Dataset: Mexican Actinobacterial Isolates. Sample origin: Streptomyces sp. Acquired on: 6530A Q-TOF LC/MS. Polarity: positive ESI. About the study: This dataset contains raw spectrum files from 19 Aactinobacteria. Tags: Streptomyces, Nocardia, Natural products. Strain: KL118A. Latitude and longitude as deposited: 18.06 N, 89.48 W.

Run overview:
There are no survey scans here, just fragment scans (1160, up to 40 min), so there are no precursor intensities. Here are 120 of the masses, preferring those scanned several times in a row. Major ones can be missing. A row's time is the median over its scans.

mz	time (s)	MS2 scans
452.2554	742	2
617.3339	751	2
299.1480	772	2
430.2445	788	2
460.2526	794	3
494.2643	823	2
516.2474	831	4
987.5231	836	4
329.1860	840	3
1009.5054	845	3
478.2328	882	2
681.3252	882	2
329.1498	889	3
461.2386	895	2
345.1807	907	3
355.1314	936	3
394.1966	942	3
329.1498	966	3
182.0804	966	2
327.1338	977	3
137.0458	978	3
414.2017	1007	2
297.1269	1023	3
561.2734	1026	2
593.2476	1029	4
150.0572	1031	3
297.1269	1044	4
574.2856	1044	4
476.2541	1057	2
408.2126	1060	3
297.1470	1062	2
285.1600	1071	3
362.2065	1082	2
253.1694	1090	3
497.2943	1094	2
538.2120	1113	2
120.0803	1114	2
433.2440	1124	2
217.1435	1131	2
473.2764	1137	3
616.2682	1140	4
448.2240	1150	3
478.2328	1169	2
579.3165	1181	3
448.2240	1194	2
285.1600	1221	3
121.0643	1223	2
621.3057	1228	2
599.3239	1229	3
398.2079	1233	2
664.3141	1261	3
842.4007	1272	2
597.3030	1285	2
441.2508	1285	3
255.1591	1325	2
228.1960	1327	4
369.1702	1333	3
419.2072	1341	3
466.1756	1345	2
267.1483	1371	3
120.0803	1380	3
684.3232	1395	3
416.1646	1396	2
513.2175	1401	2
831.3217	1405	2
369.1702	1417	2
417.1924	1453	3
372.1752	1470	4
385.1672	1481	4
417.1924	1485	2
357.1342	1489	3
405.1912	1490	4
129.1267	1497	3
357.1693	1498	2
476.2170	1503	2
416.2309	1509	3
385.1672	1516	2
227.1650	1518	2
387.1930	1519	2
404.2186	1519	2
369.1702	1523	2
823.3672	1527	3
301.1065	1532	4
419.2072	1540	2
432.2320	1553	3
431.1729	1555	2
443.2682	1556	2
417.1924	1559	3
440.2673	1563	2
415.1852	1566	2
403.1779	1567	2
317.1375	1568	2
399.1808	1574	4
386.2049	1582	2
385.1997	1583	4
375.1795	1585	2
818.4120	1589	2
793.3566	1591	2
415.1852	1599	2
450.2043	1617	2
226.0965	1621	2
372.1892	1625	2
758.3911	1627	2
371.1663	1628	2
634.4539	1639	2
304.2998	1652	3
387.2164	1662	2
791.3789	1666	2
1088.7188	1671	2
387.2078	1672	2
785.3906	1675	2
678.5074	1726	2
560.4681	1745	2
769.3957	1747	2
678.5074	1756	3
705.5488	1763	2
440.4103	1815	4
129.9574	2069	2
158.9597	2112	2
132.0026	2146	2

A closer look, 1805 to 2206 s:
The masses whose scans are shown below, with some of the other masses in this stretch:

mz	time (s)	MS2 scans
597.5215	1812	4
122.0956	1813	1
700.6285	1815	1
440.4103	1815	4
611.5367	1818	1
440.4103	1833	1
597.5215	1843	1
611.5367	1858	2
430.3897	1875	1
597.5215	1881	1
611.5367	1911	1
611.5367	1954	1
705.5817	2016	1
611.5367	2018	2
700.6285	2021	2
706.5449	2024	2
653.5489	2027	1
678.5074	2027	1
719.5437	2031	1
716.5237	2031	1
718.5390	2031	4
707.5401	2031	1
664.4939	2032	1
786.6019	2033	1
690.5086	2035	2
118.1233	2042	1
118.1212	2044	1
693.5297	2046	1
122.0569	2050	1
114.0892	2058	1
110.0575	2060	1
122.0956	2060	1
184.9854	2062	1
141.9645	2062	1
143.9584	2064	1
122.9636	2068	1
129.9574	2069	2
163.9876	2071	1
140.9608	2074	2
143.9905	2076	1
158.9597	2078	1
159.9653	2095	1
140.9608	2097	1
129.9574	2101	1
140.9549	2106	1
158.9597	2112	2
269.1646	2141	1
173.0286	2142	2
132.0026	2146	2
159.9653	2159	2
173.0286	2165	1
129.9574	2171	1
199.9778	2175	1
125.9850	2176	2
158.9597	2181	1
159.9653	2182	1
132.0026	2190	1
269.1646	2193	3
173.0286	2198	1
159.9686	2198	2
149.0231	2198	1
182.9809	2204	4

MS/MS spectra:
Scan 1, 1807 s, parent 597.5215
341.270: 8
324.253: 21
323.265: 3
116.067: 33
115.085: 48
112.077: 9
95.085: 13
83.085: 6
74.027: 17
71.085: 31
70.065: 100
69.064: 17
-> Likely formula C35H68N2O5 ([M+H]+, ion C35H69N2O5+). Likely class: Carboxylic acids and derivatives.
Structure candidates for C35H68N2O5 [M+H]+, most likely first:
CCCCCCCCCCCCCCCC(=O)OC(CCCCCCCCCCC)CC(=O)NC(CCCN)C(=O)O (in silico) (0.17)
CCCCCCCCCCCCCCCC(=O)OC(CCCCCC)CCCCCCC(=O)NC(CCCN)C(=O)O (0.13)
none of these (0.70)
Peak formulas, by exact mass:
341.270 = C20H37O4+
324.253 = C19H34NO3+
115.085 = C5H11N2O+
112.077 = C6H10NO+
95.085 = C7H11+
83.085 = C6H11+
71.085 = C5H11+
70.065 = C4H8N+

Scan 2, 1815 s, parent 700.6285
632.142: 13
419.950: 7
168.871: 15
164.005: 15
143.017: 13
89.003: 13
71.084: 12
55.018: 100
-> Tentative composition C42H86NO4S+.
Structure candidates for C42H82O4S [M+NH4]+, most likely first:
octadecyl 3-(3-octadecoxy-3-oxopropyl)sulfanylpropanoate, CCCCCCCCCCCCCCCCCCOC(=O)CCSCCC(=O)OCCCCCCCCCCCCCCCCCC (0.23)
none of these (0.77)
Peak formulas, by exact mass:
143.017 = C6H7O2S+
71.084 = C5H11+
55.018 = C3H3O+

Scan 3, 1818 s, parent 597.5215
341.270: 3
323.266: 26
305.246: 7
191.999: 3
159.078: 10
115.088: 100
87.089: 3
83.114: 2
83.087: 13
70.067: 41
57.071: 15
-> Likely formula C35H68N2O5 ([M+H]+, ion C35H69N2O5+). Likely class: Carboxylic acids and derivatives.
Structure candidates for C35H68N2O5 [M+H]+, most likely first:
CCCCCCCCCCCCCCCC(=O)OC(CCCCCCCCCCC)CC(=O)NC(CCCN)C(=O)O (in silico) (0.17)
CCCCCCCCCCCCCCCC(=O)OC(CCCCCC)CCCCCCC(=O)NC(CCCN)C(=O)O (0.13)
none of these (0.70)
Peak formulas, by exact mass:
323.266 = C19H35N2O2+
159.078 = C6H11N2O3+
115.088 = C5H11N2O+
83.087 = C6H11+
57.071 = C4H9+

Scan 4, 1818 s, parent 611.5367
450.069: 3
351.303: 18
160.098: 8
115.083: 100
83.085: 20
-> Tentative composition C36H71N2O5+.

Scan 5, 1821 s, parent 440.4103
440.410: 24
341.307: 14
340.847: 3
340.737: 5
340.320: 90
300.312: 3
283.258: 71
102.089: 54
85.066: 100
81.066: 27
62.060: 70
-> Likely formula C27H53NO3 ([M+H]+, ion C27H54NO3+).
Structure candidates for C27H53NO3 [M+H]+, most likely first:
CCCCCCCCCCCCCCCC(=O)OCCN1C(C)(C)CC(O)CC1(C)C (in silico) (0.20)
none of these (0.80)
Peak formulas, by exact mass:
440.410 = C27H54NO3+ precursor
341.307 = C21H41O3+ (loss of C6H13N)
340.320 = C21H42NO2+
85.066 = C5H9O+
62.060 = C2H8NO+

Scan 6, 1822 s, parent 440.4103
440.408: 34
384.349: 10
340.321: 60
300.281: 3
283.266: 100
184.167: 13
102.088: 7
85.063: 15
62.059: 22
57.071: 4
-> Likely formula C27H53NO3 ([M+H]+, ion C27H54NO3+).
Structure candidates for C27H53NO3 [M+H]+, most likely first:
CCCCCCCCCCCCCCCC(=O)OCCN1C(C)(C)CC(O)CC1(C)C (in silico) (0.20)
none of these (0.80)
Peak formulas, by exact mass:
440.408 = C27H54NO3+ precursor
384.349 = C23H46NO3+ (loss of C4H8)
340.321 = C21H42NO2+
283.266 = C18H35O2+
62.059 = C2H8NO+
57.071 = C4H9+

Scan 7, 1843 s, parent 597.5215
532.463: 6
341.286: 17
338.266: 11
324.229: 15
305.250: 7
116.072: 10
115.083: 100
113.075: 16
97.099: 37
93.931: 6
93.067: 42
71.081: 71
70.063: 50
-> Tentative composition C35H69N2O5+.

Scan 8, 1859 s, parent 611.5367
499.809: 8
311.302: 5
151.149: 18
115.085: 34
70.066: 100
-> Tentative composition C36H71N2O5+.
Structure candidates for C36H70N2O5 [M+H]+, most likely first:
5-amino-2-(9-decanoyloxyhenicosanoylamino)pentanoic acid, CCCCCCCCCCCCC(CCCCCCCC(=O)NC(CCCN)C(=O)O)OC(=O)CCCCCCCCC (0.10)
5-amino-2-(7-henicosanoyloxydecanoylamino)pentanoic acid, CCCCCCCCCCCCCCCCCCCCC(=O)OC(CCC)CCCCCC(=O)NC(CCCN)C(=O)O (0.04)
none of these (0.86)
Peak formulas, by exact mass:
311.302 = C19H39N2O+
151.149 = C11H19+
115.085 = C5H11N2O+
70.066 = C4H8N+

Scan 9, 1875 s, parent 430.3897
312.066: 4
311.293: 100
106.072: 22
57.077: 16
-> Tentative composition C25H52NO4+.
Peak formulas, by exact mass:
311.293 = C20H39O2+

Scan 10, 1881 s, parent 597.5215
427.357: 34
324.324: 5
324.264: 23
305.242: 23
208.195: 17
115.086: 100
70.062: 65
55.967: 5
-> Tentative composition C35H69N2O5+.
Structure candidates for C35H68N2O5 [M+H]+, most likely first:
5-amino-2-(9-undecanoyloxynonadecanoylamino)pentanoic acid, CCCCCCCCCCC(=O)OC(CCCCCCCCCC)CCCCCCCC(=O)NC(CCCN)C(=O)O (0.27)
5-amino-2-(7-icosanoyloxydecanoylamino)pentanoic acid, CCCCCCCCCCCCCCCCCCCC(=O)OC(CCC)CCCCCC(=O)NC(CCCN)C(=O)O (0.10)
5-amino-2-(9-dodecanoyloxyoctadecanoylamino)pentanoic acid, CCCCCCCCCCCC(=O)OC(CCCCCCCCC)CCCCCCCC(=O)NC(CCCN)C(=O)O (0.06)
5-amino-2-(9-decanoyloxyicosanoylamino)pentanoic acid, CCCCCCCCCCCC(CCCCCCCC(=O)NC(CCCN)C(=O)O)OC(=O)CCCCCCCCC (0.05)
5-amino-2-(7-nonadecanoyloxyundecanoylamino)pentanoic acid, CCCCCCCCCCCCCCCCCCC(=O)OC(CCCC)CCCCCC(=O)NC(CCCN)C(=O)O (0.05)
none of these (0.47)
Peak formulas, by exact mass:
427.357 = C24H47N2O4+
324.324 = C21H42NO+
305.242 = C15H33N2O4+
115.086 = C5H11N2O+

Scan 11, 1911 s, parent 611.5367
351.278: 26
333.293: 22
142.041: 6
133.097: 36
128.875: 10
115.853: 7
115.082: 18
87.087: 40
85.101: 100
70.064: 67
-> Likely formula C36H70N2O5 ([M+H]+, ion C36H71N2O5+).
Structure candidates for C36H70N2O5 [M+H]+, most likely first:
CCCCCCCCCCCCCC(=O)OC(CCCCCCCC)CCCCCCCC(=O)NC(CCCN)C(=O)O (0.26)
5-amino-2-(7-henicosanoyloxydecanoylamino)pentanoic acid, CCCCCCCCCCCCCCCCCCCCC(=O)OC(CCC)CCCCCC(=O)NC(CCCN)C(=O)O (0.18)
5-amino-2-(9-decanoyloxyhenicosanoylamino)pentanoic acid, CCCCCCCCCCCCC(CCCCCCCC(=O)NC(CCCN)C(=O)O)OC(=O)CCCCCCCCC (0.08)
5-amino-2-(9-undecanoyloxyicosanoylamino)pentanoic acid, CCCCCCCCCCCC(CCCCCCCC(=O)NC(CCCN)C(=O)O)OC(=O)CCCCCCCCCC (0.06)
5-amino-2-(7-icosanoyloxyundecanoylamino)pentanoic acid, CCCCCCCCCCCCCCCCCCCC(=O)OC(CCCC)CCCCCC(=O)NC(CCCN)C(=O)O (0.05)
none of these (0.37)
Peak formulas, by exact mass:
333.293 = C21H37N2O+
133.097 = C5H13N2O2+
85.101 = C6H13+
70.064 = C4H8N+

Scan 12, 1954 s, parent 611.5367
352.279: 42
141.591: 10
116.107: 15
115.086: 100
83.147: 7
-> Likely formula C36H70N2O5 ([M+H]+, ion C36H71N2O5+). This scan alone may not settle the call.
Structure candidates for C36H70N2O5 [M+H]+, most likely first:
CCCCCCCCCCCCCC(=O)OC(CCCCCCCC)CCCCCCCC(=O)NC(CCCN)C(=O)O (0.15)
5-amino-2-(9-decanoyloxyhenicosanoylamino)pentanoic acid, CCCCCCCCCCCCC(CCCCCCCC(=O)NC(CCCN)C(=O)O)OC(=O)CCCCCCCCC (0.06)
5-amino-2-(9-undecanoyloxyicosanoylamino)pentanoic acid, CCCCCCCCCCCC(CCCCCCCC(=O)NC(CCCN)C(=O)O)OC(=O)CCCCCCCCCC (0.06)
5-amino-2-(7-henicosanoyloxydecanoylamino)pentanoic acid, CCCCCCCCCCCCCCCCCCCCC(=O)OC(CCC)CCCCCC(=O)NC(CCCN)C(=O)O (0.04)
5-amino-2-(9-dodecanoyloxynonadecanoylamino)pentanoic acid, CCCCCCCCCCCC(=O)OC(CCCCCCCCCC)CCCCCCCC(=O)NC(CCCN)C(=O)O (0.03)
none of these (0.66)
Peak formulas, by exact mass:
116.107 = C6H14NO+
115.086 = C5H11N2O+

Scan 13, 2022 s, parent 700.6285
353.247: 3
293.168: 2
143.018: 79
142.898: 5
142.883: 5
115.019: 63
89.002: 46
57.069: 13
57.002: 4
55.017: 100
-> Low-mass fragments fit 57.069 C4H9+, 55.017 C3H3O+. No formula scored well. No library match.

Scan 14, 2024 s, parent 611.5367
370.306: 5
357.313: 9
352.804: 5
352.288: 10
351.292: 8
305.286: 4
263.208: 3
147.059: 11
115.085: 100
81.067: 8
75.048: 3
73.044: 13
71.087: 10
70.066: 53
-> Tentatively NAOrn 15:0/16:0, CCCCCCCCCCCCCCC(=O)OC(CCCCCCCC)CCCCCCC(=O)NC(CCCN)C(=O)O or a related isomer (C36H70N2O5, [M+H]+).
Peak formulas, by exact mass:
357.313 = C20H41N2O3+
352.288 = C21H38NO3+
351.292 = C22H39O3+
305.286 = C21H37O+
115.085 = C5H11N2O+
70.066 = C4H8N+

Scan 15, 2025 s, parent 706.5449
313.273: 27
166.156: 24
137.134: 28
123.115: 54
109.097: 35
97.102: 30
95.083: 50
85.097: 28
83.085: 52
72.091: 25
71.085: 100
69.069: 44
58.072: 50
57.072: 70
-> Tentative composition C38H77NO8P+. Likely class: Glycerophospholipids.
Peak formulas, by exact mass:
313.273 = C19H37O3+
137.134 = C10H17+
123.115 = C9H15+
97.102 = C7H13+
83.085 = C6H11+
71.085 = C5H11+
69.069 = C5H9+

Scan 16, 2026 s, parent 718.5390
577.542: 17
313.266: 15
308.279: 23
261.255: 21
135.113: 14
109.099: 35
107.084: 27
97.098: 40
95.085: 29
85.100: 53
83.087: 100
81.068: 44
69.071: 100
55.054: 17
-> Lipid PE 34:1 (C39H76NO8P, [M+H]+); chains and positions are not fixed.
Peak formulas, by exact mass:
261.255 = C19H33+
107.084 = C8H11+
95.085 = C7H11+
85.100 = C6H13+
83.087 = C6H11+
81.068 = C6H9+
69.071 = C5H9+
55.054 = C4H7+

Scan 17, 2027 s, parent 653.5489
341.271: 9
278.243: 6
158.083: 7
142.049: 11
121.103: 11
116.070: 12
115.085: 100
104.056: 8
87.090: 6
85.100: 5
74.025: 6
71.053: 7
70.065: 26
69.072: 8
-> Low-mass fragments fit 121.103 C9H13+, 116.070 C5H10NO2+, 115.085 C5H11N2O+, 87.090 C4H11N2+, 85.100 C6H13+, 74.025 C2H4NO2+, 70.065 C4H8N+. Possible markers: 70.065 (proline immonium). No formula scored well. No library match.

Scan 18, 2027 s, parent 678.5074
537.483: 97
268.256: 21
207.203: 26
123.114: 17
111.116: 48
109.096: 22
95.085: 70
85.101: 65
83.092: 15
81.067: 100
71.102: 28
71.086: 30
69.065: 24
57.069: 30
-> Lipid: PE 31:0 (C36H72NO8P, [M+H]+). Sum composition; the individual chains are not resolved.
Peak formulas, by exact mass:
537.483 = C34H65O4+
111.116 = C8H15+
95.085 = C7H11+
85.101 = C6H13+
71.086 = C5H11+
57.069 = C4H9+

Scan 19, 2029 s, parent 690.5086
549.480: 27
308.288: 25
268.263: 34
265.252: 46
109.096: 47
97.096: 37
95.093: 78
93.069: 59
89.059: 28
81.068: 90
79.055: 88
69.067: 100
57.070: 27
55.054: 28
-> Ion formula C37H73NO8P+; adduct and structure open.
Peak formulas, by exact mass:
268.263 = C17H34NO+
265.252 = C18H33O+
93.069 = C7H9+
81.068 = C6H9+
79.055 = C6H7+
57.070 = C4H9+
55.054 = C4H7+

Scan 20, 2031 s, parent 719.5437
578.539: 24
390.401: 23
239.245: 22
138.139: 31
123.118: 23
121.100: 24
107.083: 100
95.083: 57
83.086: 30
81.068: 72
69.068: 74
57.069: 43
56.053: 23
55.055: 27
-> Low-mass fragments fit 123.118 C9H15+, 83.086 C6H11+, 69.068 C5H9+, 57.069 C4H9+, 55.055 C4H7+. No formula scored well. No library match.

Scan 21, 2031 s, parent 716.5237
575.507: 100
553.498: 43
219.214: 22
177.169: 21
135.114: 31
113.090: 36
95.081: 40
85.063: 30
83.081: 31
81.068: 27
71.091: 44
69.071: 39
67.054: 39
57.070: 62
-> PE 34:2, C39H74NO8P, [M+H]+; phosphatidylethanolamine by its class-specific fragments.
Peak formulas, by exact mass:
575.507 = C37H67O4+
553.498 = C38H65O2+
85.063 = C5H9O+
81.068 = C6H9+
69.071 = C5H9+
67.054 = C5H7+
57.070 = C4H9+

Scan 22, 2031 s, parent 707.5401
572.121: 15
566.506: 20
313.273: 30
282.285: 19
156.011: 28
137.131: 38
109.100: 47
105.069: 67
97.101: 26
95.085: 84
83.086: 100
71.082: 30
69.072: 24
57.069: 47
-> Low-mass fragments fit 97.101 C7H13+, 83.086 C6H11+, 57.069 C4H9+. Ranked ion formulas (unconfirmed): C42H76O6P+, score 0.13. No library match.

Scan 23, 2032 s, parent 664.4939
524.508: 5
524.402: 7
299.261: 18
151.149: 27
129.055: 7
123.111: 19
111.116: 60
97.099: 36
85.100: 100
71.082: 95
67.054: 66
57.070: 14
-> Likely formula C35H70NO8P ([M+H]+, ion C35H71NO8P+).
Peak formulas, by exact mass:
524.402 = C27H59NO6P+
151.149 = C11H19+
129.055 = C6H9O3+
111.116 = C8H15+
97.099 = C7H13+
85.100 = C6H13+
67.054 = C5H7+
57.070 = C4H9+

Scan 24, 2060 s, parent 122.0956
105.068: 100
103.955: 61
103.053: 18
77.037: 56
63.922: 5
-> Ion formula C8H12N+; adduct and structure open.
Peak formulas, by exact mass:
105.068 = C8H9+ (loss of NH3)
77.037 = C6H5+ (loss of C2H7N)

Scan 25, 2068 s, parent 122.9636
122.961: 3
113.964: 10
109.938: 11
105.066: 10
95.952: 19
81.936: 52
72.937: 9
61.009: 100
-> Likely inorganic or metal-containing ion. This scan alone may not settle the call.

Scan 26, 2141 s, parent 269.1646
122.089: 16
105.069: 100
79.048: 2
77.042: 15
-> Likely formula C17H20N2O ([M+H]+, ion C17H21N2O+).
Structure candidates for C17H20N2O [M+H]+, most likely first:
1,3-Diphenethylurea, O=C(NCCc1ccccc1)NCCc1ccccc1 (0.13)
none of these (0.87)
Peak formulas, by exact mass:
105.069 = C8H9+

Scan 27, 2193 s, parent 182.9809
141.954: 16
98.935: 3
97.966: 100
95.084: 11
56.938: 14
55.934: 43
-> Likely inorganic or metal-containing ion. This scan alone may not settle the call.

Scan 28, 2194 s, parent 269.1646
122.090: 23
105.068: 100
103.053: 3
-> Tentative composition C17H21N2O+.
Structure candidates for C17H20N2O [M+H]+, most likely first:
1,3-Diphenethylurea, O=C(NCCc1ccccc1)NCCc1ccccc1 (0.42)
none of these (0.58)
Peak formulas, by exact mass:
105.068 = C8H9+

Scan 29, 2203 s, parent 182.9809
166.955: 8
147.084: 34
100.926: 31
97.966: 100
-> Likely inorganic or metal-containing ion. This scan alone may not settle the call.

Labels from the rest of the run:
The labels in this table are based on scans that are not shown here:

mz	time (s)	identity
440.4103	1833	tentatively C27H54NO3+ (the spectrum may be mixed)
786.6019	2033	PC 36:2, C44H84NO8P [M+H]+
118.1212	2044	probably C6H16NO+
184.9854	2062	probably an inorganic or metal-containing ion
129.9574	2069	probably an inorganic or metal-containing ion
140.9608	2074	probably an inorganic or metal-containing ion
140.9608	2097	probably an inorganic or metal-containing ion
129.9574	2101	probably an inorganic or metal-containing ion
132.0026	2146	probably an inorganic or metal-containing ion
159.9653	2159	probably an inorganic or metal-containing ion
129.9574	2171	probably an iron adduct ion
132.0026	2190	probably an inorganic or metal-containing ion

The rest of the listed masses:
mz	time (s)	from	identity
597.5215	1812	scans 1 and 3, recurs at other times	probably C35H68N2O5 [M+H]+ (perhaps background, or a peak's tail)
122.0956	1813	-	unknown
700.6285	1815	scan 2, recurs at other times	tentatively C42H86NO4S+ (perhaps background, or a peak's tail)
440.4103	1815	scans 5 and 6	probably C27H53NO3 [M+H]+
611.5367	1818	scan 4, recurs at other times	tentatively C36H71N2O5+ (perhaps background, or a peak's tail)
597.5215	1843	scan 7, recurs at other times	tentatively C35H69N2O5+ (perhaps background, or a peak's tail)
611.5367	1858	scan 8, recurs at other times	tentatively C36H71N2O5+ (perhaps background, or a peak's tail)
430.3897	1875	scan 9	tentatively C25H52NO4+
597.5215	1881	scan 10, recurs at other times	tentatively C35H69N2O5+ (perhaps background, or a peak's tail)
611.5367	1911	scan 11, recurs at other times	probably C36H70N2O5 [M+H]+ (perhaps background, or a peak's tail)
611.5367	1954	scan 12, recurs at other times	probably C36H70N2O5 [M+H]+ (perhaps background, or a peak's tail)
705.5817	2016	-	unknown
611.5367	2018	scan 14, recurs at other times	tentatively NAOrn 15:0/16:0 or an isomer, C36H70N2O5 [M+H]+ (perhaps background, or a peak's tail)
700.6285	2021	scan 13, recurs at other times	unknown (perhaps background, or a peak's tail)
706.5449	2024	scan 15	tentatively C38H77NO8P+
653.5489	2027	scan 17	unknown
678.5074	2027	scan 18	PE 31:0, C36H72NO8P [M+H]+
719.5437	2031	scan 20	unknown
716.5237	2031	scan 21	PE 34:2, C39H74NO8P [M+H]+
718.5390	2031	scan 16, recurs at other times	PE 34:1, C39H76NO8P [M+H]+ (perhaps background, or a peak's tail)
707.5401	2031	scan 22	unknown
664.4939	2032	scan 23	probably C35H70NO8P [M+H]+
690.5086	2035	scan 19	C37H73NO8P+
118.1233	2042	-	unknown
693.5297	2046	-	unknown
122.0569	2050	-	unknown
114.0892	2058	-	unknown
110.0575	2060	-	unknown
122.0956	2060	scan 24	C8H12N+
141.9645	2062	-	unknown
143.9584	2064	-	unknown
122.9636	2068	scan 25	probably an inorganic or metal-containing ion
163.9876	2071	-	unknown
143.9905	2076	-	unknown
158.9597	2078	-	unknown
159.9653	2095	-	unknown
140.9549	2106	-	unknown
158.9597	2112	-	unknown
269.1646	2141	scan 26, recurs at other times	probably C17H20N2O [M+H]+ (perhaps background, or a peak's tail)
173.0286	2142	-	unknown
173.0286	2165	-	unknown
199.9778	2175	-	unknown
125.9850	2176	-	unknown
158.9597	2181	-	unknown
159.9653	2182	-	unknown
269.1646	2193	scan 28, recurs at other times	tentatively C17H21N2O+ (perhaps background, or a peak's tail)
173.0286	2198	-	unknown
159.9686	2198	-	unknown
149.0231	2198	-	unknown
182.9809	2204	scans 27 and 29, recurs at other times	probably an inorganic or metal-containing ion (perhaps background, or a peak's tail)